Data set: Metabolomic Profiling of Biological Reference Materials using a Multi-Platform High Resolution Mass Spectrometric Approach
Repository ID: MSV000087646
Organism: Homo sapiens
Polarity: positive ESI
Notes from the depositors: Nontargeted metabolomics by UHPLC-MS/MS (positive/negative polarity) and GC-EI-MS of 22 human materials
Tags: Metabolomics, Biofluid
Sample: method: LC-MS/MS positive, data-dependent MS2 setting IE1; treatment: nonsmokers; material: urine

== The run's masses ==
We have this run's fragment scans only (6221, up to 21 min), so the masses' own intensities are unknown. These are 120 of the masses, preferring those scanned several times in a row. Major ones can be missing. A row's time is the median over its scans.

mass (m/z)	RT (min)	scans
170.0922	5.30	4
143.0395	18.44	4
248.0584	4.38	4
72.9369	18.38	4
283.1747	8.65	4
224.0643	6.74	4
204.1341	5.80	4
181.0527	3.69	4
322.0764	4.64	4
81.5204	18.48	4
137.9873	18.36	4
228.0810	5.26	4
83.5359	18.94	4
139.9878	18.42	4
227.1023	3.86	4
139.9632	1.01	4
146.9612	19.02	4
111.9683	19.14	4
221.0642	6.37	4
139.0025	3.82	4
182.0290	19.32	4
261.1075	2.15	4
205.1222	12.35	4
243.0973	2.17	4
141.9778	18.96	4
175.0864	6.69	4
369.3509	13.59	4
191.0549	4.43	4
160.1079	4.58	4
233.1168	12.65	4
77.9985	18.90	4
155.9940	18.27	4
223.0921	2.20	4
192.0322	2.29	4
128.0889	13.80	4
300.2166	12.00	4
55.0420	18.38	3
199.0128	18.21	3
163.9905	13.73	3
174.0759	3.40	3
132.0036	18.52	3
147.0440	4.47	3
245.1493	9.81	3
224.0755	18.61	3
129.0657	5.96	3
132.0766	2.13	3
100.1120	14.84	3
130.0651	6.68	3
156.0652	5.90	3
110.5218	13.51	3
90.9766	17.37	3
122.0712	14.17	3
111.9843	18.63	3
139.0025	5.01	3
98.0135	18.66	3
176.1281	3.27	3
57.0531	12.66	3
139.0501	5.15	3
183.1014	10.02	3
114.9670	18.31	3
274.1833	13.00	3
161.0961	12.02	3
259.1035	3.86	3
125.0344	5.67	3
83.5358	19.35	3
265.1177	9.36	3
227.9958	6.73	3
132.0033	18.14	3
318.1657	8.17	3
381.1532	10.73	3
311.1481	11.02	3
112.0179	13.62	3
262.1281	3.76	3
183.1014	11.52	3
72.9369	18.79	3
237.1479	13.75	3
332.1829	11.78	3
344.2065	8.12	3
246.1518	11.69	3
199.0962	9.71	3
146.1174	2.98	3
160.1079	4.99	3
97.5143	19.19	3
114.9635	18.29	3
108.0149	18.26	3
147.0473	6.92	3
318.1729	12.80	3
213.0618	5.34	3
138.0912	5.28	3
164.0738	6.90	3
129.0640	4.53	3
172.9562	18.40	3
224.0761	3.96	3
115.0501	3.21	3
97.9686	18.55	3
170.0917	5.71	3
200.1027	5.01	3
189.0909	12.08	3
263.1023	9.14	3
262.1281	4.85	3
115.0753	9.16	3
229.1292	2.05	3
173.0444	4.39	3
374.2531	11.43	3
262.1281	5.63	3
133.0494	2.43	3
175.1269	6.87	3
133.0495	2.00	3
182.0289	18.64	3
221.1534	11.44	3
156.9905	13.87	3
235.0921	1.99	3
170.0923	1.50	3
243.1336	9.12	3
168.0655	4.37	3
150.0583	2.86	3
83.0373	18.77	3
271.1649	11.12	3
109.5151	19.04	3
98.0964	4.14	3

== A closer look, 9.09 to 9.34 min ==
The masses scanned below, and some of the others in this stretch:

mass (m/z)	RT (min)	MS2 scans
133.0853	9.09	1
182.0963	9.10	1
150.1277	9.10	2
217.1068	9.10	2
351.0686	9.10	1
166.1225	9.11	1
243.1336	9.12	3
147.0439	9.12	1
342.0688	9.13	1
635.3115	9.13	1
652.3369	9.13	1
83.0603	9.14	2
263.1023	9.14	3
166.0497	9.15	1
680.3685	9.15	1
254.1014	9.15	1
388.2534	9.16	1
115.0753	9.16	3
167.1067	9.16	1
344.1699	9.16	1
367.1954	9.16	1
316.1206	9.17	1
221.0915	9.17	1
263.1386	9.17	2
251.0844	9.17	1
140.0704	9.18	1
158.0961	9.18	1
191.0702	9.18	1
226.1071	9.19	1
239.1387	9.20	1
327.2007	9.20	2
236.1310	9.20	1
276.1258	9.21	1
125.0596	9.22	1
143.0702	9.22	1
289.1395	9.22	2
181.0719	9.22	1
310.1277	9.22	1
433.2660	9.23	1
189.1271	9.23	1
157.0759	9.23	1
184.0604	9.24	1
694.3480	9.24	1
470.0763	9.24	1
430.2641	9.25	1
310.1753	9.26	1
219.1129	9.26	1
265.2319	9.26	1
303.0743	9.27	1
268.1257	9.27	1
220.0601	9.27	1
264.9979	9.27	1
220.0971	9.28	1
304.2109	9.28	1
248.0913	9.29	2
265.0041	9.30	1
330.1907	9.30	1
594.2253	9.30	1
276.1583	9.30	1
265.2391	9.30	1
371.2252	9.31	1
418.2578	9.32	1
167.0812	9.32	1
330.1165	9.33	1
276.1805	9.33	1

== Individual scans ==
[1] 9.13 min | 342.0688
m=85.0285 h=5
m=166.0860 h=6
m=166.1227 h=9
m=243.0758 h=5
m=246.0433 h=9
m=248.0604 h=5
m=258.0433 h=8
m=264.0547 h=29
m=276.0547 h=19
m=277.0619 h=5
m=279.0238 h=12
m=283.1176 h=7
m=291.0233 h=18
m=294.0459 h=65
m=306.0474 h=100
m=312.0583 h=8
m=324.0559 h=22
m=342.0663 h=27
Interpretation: Neutral losses: 2 H2O to 306.0474. Low-mass fragments fit 85.0285 C4H5O2+. No confident formula. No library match.

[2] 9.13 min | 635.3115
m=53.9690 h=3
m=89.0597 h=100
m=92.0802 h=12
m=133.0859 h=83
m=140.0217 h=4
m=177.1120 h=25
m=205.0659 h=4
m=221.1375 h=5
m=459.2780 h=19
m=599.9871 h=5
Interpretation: Ion C26H51O17+, likely [M+H]+ of C26H50O17; structure open. Estimated probability 0.79.
Candidates for C26H50O17 [M+H]+, with the chance of each:
  O=C(O)C1OC(OCCOCCOCCOCCOCCOCCOCCOCCOCCOCCO)C(O)C(O)C1O (in silico), p=0.10
  O=CC(O)C(O)C(O)C(O)C(=O)OCCOCCOCCOCCOCCOCCOCCOCCOCCOCCO (in silico), p=0.03
  other, p=0.87
Peak formulas, by exact mass:
  m/z 89.0597 C4H9O2+
  m/z 133.0859 C6H13O3+
  m/z 177.1120 C8H17O4+
  m/z 221.1375 C10H21O5+

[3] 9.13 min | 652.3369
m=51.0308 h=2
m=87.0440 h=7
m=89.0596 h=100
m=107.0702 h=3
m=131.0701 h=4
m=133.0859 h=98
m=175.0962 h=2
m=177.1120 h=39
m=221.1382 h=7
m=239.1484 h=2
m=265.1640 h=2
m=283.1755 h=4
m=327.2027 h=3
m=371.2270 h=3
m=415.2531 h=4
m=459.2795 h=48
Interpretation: Appears at about the same time as scan 2, and the two masses fit one molecule, C26H50O17, as [M+H]+ there and [M+NH4]+ here. The ion is then C26H54NO17+.
Candidates for C26H50O17 [M+NH4]+, with the chance of each:
  O=C(O)C1OC(OCCOCCOCCOCCOCCOCCOCCOCCOCCOCCO)C(O)C(O)C1O (in silico), p=0.15
  other, p=0.85
Peak formulas, by exact mass:
  m/z 87.0440 C4H7O2+
  m/z 89.0596 C4H9O2+
  m/z 131.0701 C6H11O3+
  m/z 133.0859 C6H13O3+
  m/z 177.1120 C8H17O4+
  m/z 221.1382 C10H21O5+
  m/z 459.2795 C20H43O11+

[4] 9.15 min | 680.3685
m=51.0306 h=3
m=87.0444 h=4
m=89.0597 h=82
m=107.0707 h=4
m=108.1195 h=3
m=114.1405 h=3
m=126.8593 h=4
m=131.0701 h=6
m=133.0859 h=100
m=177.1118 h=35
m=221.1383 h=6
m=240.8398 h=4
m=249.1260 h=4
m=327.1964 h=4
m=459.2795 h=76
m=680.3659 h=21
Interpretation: Low-mass fragments fit 133.0859 C6H13O3+, 131.0701 C6H11O3+, 89.0597 C4H9O2+. Commonly read as 133.0859 (polyethylene glycol unit), 89.0597 (polyethylene glycol unit), though other structures fit. Ranked ion formulas (unconfirmed): C28H58NO17+, score 0.33. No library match.

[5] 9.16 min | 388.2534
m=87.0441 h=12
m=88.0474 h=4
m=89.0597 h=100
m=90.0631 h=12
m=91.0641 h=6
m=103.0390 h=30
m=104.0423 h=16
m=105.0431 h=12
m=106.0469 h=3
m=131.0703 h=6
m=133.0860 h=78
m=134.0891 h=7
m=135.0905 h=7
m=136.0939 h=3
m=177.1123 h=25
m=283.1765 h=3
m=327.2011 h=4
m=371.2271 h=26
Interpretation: Likely Octaethylene glycol, OCCOCCOCCOCCOCCOCCOCCOCCO (C16H34O9, [M+NH4]+). Estimated probability 0.89.
Candidates for C16H34O9 [M+NH4]+, with the chance of each:
  Octaethylene glycol, OCCOCCOCCOCCOCCOCCOCCOCCO, p=0.89
  other, p=0.11
Peak formulas, by exact mass:
  m/z 87.0441 C4H7O2+
  m/z 89.0597 C4H9O2+ (*CCOCCO)
  m/z 103.0390 C4H7O3+
  m/z 131.0703 C6H11O3+
  m/z 133.0860 C6H13O3+ (*CCOCCOCCO)
  m/z 177.1123 C8H17O4+ (*CCOCCOCCOCCO)
  m/z 371.2271 C16H35O9+

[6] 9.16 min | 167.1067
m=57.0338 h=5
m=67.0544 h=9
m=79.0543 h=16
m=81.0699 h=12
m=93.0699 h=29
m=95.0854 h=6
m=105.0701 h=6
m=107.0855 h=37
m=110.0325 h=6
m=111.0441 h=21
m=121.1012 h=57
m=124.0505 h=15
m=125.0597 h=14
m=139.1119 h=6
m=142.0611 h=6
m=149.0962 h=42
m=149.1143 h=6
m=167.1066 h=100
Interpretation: Composition C10H15O2+; not identified further. Estimated probability 1.00.
Peak formulas, by exact mass:
  m/z 57.0338 C3H5O+
  m/z 67.0544 C5H7+
  m/z 79.0543 C6H7+
  m/z 81.0699 C6H9+
  m/z 93.0699 C7H9+
  m/z 95.0854 C7H11+
  m/z 105.0701 C8H9+
  m/z 107.0855 C8H11+
  m/z 111.0441 C6H7O2+
  m/z 121.1012 C9H13+
  m/z 125.0597 C7H9O2+
  m/z 139.1119 C9H15O+
  m/z 149.0962 C10H13O+
  m/z 167.1066 precursor

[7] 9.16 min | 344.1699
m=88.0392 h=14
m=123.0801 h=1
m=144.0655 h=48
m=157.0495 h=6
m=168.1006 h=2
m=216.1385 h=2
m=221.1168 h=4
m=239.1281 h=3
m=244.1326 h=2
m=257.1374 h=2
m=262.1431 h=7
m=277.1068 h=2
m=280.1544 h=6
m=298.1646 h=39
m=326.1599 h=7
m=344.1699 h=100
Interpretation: Composition C16H26NO7+; not identified further. Estimated probability 1.00.
Peak formulas, by exact mass:
  m/z 88.0392 C3H6NO2+
  m/z 144.0655 C6H10NO3+
  m/z 157.0495 C7H9O4+
  m/z 216.1385 C14H18NO+
  m/z 221.1168 C13H17O3+
  m/z 239.1281 C13H19O4+
  m/z 257.1374 C13H21O5+
  m/z 262.1431 C15H20NO3+
  m/z 280.1544 C15H22NO4+
  m/z 298.1646 C15H24NO5+
  m/z 326.1599 C16H24NO6+
  m/z 344.1699 precursor

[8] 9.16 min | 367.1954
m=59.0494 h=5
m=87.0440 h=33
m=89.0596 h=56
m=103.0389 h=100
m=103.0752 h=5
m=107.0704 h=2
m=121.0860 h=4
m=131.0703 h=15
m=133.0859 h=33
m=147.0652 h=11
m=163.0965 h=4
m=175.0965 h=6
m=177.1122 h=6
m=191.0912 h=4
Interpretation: Ion C16H31O9+, likely [M+H]+ of C16H30O9; structure open. Estimated probability 0.93.
Candidates for C16H30O9 [M+H]+, with the chance of each:
  O=C1COCCOCCOCCOCCOCCOCCOCCO1 (in silico), p=0.17
  other, p=0.83
Peak formulas, by exact mass:
  m/z 59.0494 C3H7O+
  m/z 87.0440 C4H7O2+
  m/z 89.0596 C4H9O2+
  m/z 103.0389 C4H7O3+
  m/z 103.0752 C5H11O2+
  m/z 131.0703 C6H11O3+
  m/z 133.0859 C6H13O3+
  m/z 147.0652 C6H11O4+
  m/z 175.0965 C8H15O4+
  m/z 177.1122 C8H17O4+
  m/z 191.0912 C8H15O5+

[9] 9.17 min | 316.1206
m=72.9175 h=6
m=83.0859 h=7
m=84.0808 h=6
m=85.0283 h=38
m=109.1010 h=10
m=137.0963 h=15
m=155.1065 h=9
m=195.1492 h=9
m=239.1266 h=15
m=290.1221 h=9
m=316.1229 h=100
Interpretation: Ion formula probably C14H22NO5S+. A better scan would help confirm this. Estimated probability 0.80.
Candidates for C14H22NO5S [M]+, with the chance of each:
  CSCc1ccc(C(=O)OC(CC(=O)O)C[N+](C)(C)C)o1 (in silico), p=0.13
  other, p=0.87
Peak formulas, by exact mass:
  m/z 83.0859 C6H11+
  m/z 84.0808 C5H10N+
  m/z 85.0283 C4H5O2+
  m/z 109.1010 C8H13+
  m/z 137.0963 C9H13O+
  m/z 155.1065 C9H15O2+
  m/z 316.1229 precursor

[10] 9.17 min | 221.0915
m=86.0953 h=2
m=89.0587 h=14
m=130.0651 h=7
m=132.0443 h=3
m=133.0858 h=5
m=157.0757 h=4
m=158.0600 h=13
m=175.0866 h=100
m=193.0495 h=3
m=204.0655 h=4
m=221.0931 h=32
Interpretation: Composition C11H13N2O3+; not identified further. Estimated probability 1.00.
Peak formulas, by exact mass:
  m/z 130.0651 C9H8N+
  m/z 158.0600 C10H8NO+
  m/z 175.0866 C10H11N2O+
  m/z 204.0655 C11H10NO3+
  m/z 221.0931 precursor

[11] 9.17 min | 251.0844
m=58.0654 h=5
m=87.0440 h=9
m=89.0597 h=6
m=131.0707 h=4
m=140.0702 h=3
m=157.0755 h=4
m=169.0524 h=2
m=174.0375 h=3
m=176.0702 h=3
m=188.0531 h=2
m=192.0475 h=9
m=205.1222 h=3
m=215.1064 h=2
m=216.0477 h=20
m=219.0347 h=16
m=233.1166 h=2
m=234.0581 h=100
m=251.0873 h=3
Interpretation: Composition C12H15N2O2S+; not identified further. Estimated probability 1.00.
Candidates for C12H14N2O2S [M+H]+, with the chance of each:
  2-amino-3-(5-methylsulfanyl-1H-indol-3-yl)propanoic acid, CSc1ccc2[nH]cc(CC(N)C(=O)O)c2c1, p=0.12
  other, p=0.88
Peak formulas, by exact mass:
  m/z 58.0654 C3H8N+
  m/z 87.0440 C4H7O2+
  m/z 192.0475 C10H10NOS+
  m/z 216.0477 C12H10NOS+
  m/z 219.0347 C11H9NO2S+•
  m/z 234.0581 C12H12NO2S+
  m/z 251.0873 precursor

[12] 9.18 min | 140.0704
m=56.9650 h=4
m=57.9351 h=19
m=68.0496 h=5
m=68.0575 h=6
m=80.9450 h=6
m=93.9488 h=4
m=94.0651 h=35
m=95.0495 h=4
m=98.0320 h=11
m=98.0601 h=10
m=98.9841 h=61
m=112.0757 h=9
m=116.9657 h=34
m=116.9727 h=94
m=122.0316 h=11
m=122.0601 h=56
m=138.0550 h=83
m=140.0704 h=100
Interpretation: Composition C7H10NO2+; not identified further.

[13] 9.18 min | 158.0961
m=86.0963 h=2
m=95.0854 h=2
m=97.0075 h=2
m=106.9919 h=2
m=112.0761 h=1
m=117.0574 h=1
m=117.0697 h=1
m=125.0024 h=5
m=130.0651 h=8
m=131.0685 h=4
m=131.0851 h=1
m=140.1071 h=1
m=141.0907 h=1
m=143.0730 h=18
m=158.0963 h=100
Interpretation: Composition C11H12N+; not identified further. Estimated probability 0.95.
Peak formulas, by exact mass:
  m/z 117.0697 C9H9+
  m/z 130.0651 C9H8N+
  m/z 131.0851 C10H11+
  m/z 143.0730 C10H9N+•
  m/z 158.0963 precursor

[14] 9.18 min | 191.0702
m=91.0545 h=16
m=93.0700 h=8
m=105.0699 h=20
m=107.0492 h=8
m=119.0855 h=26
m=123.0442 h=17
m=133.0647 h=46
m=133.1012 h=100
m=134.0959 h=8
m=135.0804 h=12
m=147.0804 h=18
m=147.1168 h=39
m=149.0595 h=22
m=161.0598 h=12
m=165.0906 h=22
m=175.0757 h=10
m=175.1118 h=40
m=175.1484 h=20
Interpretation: Ion formula probably C11H11O3+. Some main peaks are unassigned, so the spectrum may be mixed.

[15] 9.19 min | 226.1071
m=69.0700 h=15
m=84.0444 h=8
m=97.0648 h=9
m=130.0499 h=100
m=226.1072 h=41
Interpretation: Level 3: related to the [M+H]+ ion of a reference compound, CCCC=CC(=O)NC(CCC(N)=O)C(=O)O, with -H3N (-17.0265 Da). 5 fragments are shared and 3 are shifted. That gives C11H16NO4+. Treat the relationship as a lead only.
Peak formulas, by exact mass:
  m/z 69.0700 C5H9+
  m/z 84.0444 C4H6NO+
  m/z 97.0648 C6H9O+
  m/z 130.0499 C5H8NO3+
  m/z 226.1072 precursor

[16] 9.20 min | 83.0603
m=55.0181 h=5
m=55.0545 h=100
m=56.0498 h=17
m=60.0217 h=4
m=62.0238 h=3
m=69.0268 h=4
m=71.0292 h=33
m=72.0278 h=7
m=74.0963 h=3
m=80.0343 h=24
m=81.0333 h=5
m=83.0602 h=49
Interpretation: Ion C4H7N2+, likely [M+H]+ of C4H6N2; structure open.

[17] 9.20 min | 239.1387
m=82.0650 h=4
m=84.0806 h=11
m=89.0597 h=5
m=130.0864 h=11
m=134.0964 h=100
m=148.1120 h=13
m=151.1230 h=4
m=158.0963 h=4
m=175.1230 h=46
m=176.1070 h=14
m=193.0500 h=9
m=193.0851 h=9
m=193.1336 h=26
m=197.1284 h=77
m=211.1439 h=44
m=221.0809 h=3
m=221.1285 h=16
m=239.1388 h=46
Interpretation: Ion C12H19N2O3+, likely [M+H]+ of C12H18N2O3; structure open. Estimated probability 0.95.
Candidates for C12H18N2O3 [M+H]+, with the chance of each:
  CC(=O)NC(CCCCn1cccc1)C(=O)O (in silico), p=0.13
  CC(=O)c1cccn1CCCCC(N)C(=O)O (in silico), p=0.06
  other, p=0.81
Peak formulas, by exact mass:
  m/z 82.0650 C5H8N+
  m/z 84.0806 C5H10N+
  m/z 130.0864 C6H12NO2+
  m/z 134.0964 C9H12N+
  m/z 148.1120 C10H14N+
  m/z 151.1230 C9H15N2+
  m/z 175.1230 C11H15N2+
  m/z 176.1070 C11H14NO+
  m/z 193.0851 C11H13O3+
  m/z 193.1336 C11H17N2O+
  m/z 197.1284 C10H17N2O2+
  m/z 211.1439 C11H19N2O2+
  m/z 221.1285 C12H17N2O2+
  m/z 239.1388 precursor

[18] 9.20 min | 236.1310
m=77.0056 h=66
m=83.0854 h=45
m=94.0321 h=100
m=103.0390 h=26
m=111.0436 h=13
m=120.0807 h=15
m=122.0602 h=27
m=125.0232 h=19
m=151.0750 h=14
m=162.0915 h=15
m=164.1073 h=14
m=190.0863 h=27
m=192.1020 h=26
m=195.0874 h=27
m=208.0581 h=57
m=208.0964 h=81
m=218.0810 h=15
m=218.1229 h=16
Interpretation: Low-mass fragments fit 103.0390 C4H7O3+, 83.0854 C6H11+. No confident formula. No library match.

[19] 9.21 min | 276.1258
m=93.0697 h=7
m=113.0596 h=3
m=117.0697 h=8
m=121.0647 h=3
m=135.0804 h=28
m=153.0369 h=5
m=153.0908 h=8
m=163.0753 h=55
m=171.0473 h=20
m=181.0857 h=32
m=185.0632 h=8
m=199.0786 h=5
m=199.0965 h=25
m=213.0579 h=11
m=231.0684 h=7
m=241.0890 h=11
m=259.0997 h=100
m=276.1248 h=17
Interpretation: Ion C12H22NO4S+, likely [M+NH4]+ of C12H18O4S; structure open. Estimated probability 0.91.
Peak formulas, by exact mass:
  m/z 93.0697 C7H9+
  m/z 117.0697 C9H9+
  m/z 135.0804 C9H11O+
  m/z 153.0908 C9H13O2+
  m/z 163.0753 C10H11O2+
  m/z 171.0473 C8H11O2S+
  m/z 181.0857 C10H13O3+
  m/z 185.0632 C9H13O2S+
  m/z 199.0786 C10H15O2S+
  m/z 199.0965 C10H15O4+
  m/z 213.0579 C10H13O3S+
  m/z 231.0684 C10H15O4S+
  m/z 241.0890 C12H17O3S+
  m/z 259.0997 C12H19O4S+
  m/z 276.1248 precursor

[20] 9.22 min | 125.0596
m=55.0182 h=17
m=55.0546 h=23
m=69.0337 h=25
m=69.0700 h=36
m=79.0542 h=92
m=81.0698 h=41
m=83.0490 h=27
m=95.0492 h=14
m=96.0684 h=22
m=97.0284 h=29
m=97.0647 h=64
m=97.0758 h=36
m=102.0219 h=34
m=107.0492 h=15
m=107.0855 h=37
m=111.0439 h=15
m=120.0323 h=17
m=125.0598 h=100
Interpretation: Composition C7H9O2+; not identified further. Estimated probability 1.00.
Peak formulas, by exact mass:
  m/z 55.0182 C3H3O+
  m/z 55.0546 C4H7+
  m/z 69.0337 C4H5O+
  m/z 69.0700 C5H9+
  m/z 79.0542 C6H7+
  m/z 81.0698 C6H9+
  m/z 83.0490 C5H7O+
  m/z 95.0492 C6H7O+
  m/z 97.0284 C5H5O2+
  m/z 97.0647 C6H9O+
  m/z 107.0492 C7H7O+
  m/z 111.0439 C6H7O2+
  m/z 125.0598 precursor

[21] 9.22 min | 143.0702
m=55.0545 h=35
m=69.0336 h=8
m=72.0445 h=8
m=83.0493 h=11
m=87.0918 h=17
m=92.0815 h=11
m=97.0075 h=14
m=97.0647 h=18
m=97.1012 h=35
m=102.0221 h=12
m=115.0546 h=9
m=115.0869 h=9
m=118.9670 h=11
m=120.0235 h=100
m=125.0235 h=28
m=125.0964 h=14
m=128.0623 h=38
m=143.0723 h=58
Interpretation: Ion formula probably C7H11O3+. A better scan would help confirm this.

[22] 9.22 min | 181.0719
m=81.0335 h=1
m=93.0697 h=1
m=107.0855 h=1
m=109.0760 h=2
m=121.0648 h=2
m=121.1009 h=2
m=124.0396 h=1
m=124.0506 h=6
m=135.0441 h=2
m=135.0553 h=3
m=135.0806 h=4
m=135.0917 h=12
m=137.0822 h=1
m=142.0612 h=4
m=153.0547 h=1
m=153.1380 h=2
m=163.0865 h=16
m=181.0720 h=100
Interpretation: Ion formula probably C7H9N4O2+. This spectrum alone may not be enough to confirm it.

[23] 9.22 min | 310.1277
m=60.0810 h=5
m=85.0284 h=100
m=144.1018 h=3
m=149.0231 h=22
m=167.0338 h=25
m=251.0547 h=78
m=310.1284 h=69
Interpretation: Composition C15H20NO6+; not identified further. Estimated probability 0.94.
Peak formulas, by exact mass:
  m/z 60.0810 C3H10N+
  m/z 85.0284 C4H5O2+
  m/z 149.0231 C8H5O3+
  m/z 167.0338 C8H7O4+
  m/z 251.0547 C12H11O6+
  m/z 310.1284 precursor

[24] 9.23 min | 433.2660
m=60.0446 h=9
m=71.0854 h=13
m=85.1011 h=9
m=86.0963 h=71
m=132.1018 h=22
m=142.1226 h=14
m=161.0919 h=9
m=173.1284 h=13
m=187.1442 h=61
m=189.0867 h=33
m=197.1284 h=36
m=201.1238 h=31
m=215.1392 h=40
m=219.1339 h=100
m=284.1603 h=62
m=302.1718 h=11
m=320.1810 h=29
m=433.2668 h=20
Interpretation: Ion C19H37N4O7+, likely [M+H]+ of C19H36N4O7; structure open. Estimated probability 0.97. Class: Polypeptides.
Peak formulas, by exact mass:
  m/z 60.0446 C2H6NO+
  m/z 71.0854 C5H11+
  m/z 85.1011 C6H13+
  m/z 86.0963 C5H12N+
  m/z 132.1018 C6H14NO2+
  m/z 142.1226 C8H16NO+
  m/z 161.0919 C6H13N2O3+
  m/z 173.1284 C8H17N2O2+
  m/z 187.1442 C9H19N2O2+
  m/z 189.0867 C7H13N2O4+
  m/z 197.1284 C10H17N2O2+
  m/z 201.1238 C9H17N2O3+
  m/z 215.1392 C10H19N2O3+
  m/z 219.1339 C9H19N2O4+
  m/z 284.1603 C13H22N3O4+
  m/z 302.1718 C13H24N3O5+
  m/z 320.1810 C13H26N3O6+
  m/z 433.2668 precursor

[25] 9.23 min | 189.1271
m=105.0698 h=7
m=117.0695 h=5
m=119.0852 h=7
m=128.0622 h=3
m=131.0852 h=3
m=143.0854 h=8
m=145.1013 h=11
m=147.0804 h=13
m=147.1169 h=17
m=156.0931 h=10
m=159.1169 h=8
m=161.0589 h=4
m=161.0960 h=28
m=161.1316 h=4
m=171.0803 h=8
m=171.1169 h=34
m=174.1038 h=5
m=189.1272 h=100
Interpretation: Composition C13H17O+; not identified further. Estimated probability 1.00.
Peak formulas, by exact mass:
  m/z 105.0698 C8H9+
  m/z 117.0695 C9H9+
  m/z 119.0852 C9H11+
  m/z 131.0852 C10H11+
  m/z 143.0854 C11H11+
  m/z 145.1013 C11H13+
  m/z 147.0804 C10H11O+
  m/z 147.1169 C11H15+
  m/z 156.0931 C12H12+•
  m/z 159.1169 C12H15+
  m/z 161.0960 C11H13O+
  m/z 161.1316 C12H17+
  m/z 171.1169 C13H15+
  m/z 174.1038 C12H14O+•
  m/z 189.1272 precursor

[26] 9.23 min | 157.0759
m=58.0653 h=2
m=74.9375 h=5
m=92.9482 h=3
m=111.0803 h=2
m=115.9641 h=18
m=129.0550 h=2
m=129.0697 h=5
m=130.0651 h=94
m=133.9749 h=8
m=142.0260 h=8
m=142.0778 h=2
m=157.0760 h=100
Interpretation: Composition C10H9N2+; not identified further. May be an in-source fragment. Estimated probability 1.00.
Peak formulas, by exact mass:
  m/z 130.0651 C9H8N+
  m/z 157.0760 precursor

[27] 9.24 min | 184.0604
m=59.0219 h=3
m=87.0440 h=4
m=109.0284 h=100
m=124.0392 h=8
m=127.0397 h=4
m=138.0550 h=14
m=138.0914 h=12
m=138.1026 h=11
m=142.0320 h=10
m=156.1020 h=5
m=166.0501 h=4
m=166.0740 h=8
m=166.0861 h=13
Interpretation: Ion C8H10NO4+, likely [M+H]+ of C8H9NO4; structure open. Estimated probability 0.94.
Candidates for C8H9NO4 [M+H]+, with the chance of each:
  2-[(5-methylfuran-2-carbonyl)amino]acetic acid, Cc1ccc(C(=O)NCC(=O)O)o1, p=0.24
  other, p=0.76
Peak formulas, by exact mass:
  m/z 87.0440 C4H7O2+
  m/z 109.0284 C6H5O2+
  m/z 124.0392 C6H6NO2+
  m/z 138.0550 C7H8NO2+
  m/z 166.0501 C8H8NO3+

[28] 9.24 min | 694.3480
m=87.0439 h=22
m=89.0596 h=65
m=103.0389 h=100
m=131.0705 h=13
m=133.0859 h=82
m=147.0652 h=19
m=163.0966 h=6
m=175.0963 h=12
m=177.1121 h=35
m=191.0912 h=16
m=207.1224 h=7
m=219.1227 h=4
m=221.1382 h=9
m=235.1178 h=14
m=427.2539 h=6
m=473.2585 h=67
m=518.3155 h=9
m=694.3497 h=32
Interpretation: Ranked ion formulas (unconfirmed): C28H56NO18+, score 0.62. Assuming C28H56NO18+: peaks explained: 518.3155 C22H48NO12+, 473.2585 C20H41O12+, 427.2539 C19H39O10+, 235.1178 C10H19O6+, 221.1382 C10H21O5+, 219.1227 C10H19O5+, 207.1224 C9H19O5+, 191.0912 C8H15O5+, 177.1121 C8H17O4+, 175.0963 C8H15O4+, 163.0966 C7H15O4+, 147.0652 C6H11O4+, 133.0859 C6H13O3+, 131.0705 C6H11O3+, 103.0389 C4H7O3+, 89.0596 C4H9O2+, 87.0439 C4H7O2+. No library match.

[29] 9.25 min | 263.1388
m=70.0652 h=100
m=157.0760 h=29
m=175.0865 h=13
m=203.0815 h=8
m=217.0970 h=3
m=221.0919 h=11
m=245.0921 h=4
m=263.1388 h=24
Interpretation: Composition C14H19N2O3+; not identified further. Estimated probability 0.99.
Peak formulas, by exact mass:
  m/z 70.0652 C4H8N+
  m/z 157.0760 C10H9N2+
  m/z 175.0865 C10H11N2O+
  m/z 203.0815 C11H11N2O2+
  m/z 221.0919 C11H13N2O3+
  m/z 263.1388 precursor

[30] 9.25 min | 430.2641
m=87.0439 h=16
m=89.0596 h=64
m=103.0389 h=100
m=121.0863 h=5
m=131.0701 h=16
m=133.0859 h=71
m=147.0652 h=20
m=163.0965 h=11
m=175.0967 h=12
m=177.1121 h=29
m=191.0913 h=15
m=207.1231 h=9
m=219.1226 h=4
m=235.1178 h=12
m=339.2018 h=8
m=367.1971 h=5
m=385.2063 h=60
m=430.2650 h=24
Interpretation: Ion C18H40NO10+, likely [M+NH4]+ of C18H36O10; structure open. Estimated probability 0.94.
Candidates for C18H36O10 [M+NH4]+, with the chance of each:
  CCOC(=O)COCCOCCOCCOCCOCCOCCOCCO, p=0.35
  COC(=O)CCOCCOCCOCCOCCOCCOCCOCCO, p=0.13
  other, p=0.52
Peak formulas, by exact mass:
  m/z 87.0439 C4H7O2+
  m/z 89.0596 C4H9O2+
  m/z 103.0389 C4H7O3+
  m/z 121.0863 C5H13O3+
  m/z 131.0701 C6H11O3+
  m/z 133.0859 C6H13O3+
  m/z 147.0652 C6H11O4+
  m/z 163.0965 C7H15O4+
  m/z 175.0967 C8H15O4+
  m/z 177.1121 C8H17O4+
  m/z 191.0913 C8H15O5+
  m/z 207.1231 C9H19O5+
  m/z 219.1226 C10H19O5+
  m/z 235.1178 C10H19O6+
  m/z 339.2018 C15H31O8+
  m/z 367.1971 C16H31O9+
  m/z 385.2063 C16H33O10+
  m/z 430.2650 precursor

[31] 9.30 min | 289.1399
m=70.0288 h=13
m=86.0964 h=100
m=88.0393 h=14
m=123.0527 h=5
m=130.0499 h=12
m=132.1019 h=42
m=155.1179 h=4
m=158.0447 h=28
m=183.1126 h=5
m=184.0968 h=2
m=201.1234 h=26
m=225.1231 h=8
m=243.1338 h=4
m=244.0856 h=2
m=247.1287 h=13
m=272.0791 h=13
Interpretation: Ion C12H21N2O6+, likely [M+H]+ of C12H20N2O6; structure open. Estimated probability 0.99. Class: Carboxylic acids and derivatives.
Peak formulas, by exact mass:
  m/z 70.0288 C3H4NO+
  m/z 86.0964 C5H12N+
  m/z 88.0393 C3H6NO2+
  m/z 130.0499 C5H8NO3+
  m/z 132.1019 C6H14NO2+
  m/z 158.0447 C6H8NO4+
  m/z 183.1126 C9H15N2O2+
  m/z 201.1234 C9H17N2O3+
  m/z 225.1231 C11H17N2O3+
  m/z 243.1338 C11H19N2O4+
  m/z 247.1287 C10H19N2O5+

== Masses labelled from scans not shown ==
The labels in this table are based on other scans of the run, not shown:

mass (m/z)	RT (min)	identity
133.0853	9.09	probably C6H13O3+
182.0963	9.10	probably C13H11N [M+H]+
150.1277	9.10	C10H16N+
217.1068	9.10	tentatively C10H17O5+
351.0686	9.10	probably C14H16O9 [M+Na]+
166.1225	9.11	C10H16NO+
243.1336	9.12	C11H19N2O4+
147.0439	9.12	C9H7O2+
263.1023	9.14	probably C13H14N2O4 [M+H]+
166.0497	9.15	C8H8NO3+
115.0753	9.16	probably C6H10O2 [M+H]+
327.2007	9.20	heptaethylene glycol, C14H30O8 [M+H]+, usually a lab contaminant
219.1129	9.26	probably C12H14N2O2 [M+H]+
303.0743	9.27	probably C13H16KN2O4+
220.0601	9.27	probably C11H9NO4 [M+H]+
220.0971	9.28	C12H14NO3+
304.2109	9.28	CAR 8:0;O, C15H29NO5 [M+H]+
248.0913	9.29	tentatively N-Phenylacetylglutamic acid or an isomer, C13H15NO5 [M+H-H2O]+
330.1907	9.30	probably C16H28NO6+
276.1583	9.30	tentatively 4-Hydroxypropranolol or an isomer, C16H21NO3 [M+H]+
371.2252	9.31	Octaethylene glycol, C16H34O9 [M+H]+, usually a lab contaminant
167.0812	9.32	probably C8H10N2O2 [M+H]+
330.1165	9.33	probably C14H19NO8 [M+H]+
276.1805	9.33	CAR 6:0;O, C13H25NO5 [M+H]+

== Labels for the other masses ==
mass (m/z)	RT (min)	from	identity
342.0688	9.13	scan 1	not assigned
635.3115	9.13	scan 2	probably C26H50O17 [M+H]+
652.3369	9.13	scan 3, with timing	probably [M+NH4]+ of the molecule that gives 635.3115 (C26H50O17)
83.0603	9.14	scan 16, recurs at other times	probably C4H6N2 [M+H]+ (perhaps background, or a peak's tail)
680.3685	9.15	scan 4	not assigned
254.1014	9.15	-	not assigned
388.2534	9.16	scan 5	likely Octaethylene glycol, C16H34O9 [M+NH4]+, usually a lab contaminant
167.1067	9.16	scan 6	C10H15O2+
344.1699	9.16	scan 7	C16H26NO7+
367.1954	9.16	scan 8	probably C16H30O9 [M+H]+
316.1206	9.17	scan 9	tentatively C14H22NO5S+
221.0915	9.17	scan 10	C11H13N2O3+
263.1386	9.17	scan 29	C14H19N2O3+
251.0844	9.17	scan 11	C12H15N2O2S+
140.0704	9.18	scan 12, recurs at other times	probably C7H10NO2+ (perhaps background, or a peak's tail)
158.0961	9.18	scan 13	C11H12N+
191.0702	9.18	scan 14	tentatively C11H11O3+ (the spectrum may be mixed)
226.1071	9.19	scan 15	C11H16NO4+
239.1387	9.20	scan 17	probably C12H18N2O3 [M+H]+
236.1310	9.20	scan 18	not assigned
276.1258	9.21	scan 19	probably C12H18O4S [M+NH4]+
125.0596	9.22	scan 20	C7H9O2+
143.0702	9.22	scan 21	tentatively C7H11O3+
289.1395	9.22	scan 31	probably C12H20N2O6 [M+H]+
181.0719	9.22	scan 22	tentatively C7H9N4O2+
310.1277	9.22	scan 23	C15H20NO6+
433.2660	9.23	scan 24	probably C19H36N4O7 [M+H]+
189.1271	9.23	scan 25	C13H17O+
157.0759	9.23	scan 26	C10H9N2+
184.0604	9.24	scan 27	probably C8H9NO4 [M+H]+
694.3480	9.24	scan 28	not assigned
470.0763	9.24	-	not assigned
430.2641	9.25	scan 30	probably C18H36O10 [M+NH4]+
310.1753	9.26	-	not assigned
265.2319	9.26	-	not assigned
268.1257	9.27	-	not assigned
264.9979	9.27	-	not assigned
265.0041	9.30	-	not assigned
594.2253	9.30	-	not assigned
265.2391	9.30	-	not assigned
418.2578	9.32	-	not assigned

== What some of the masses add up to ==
- At 9.13 min, 2 masses probably come from one molecule, C26H50O17: 635.3115 [M+H]+ and 652.3369 [M+NH4]+.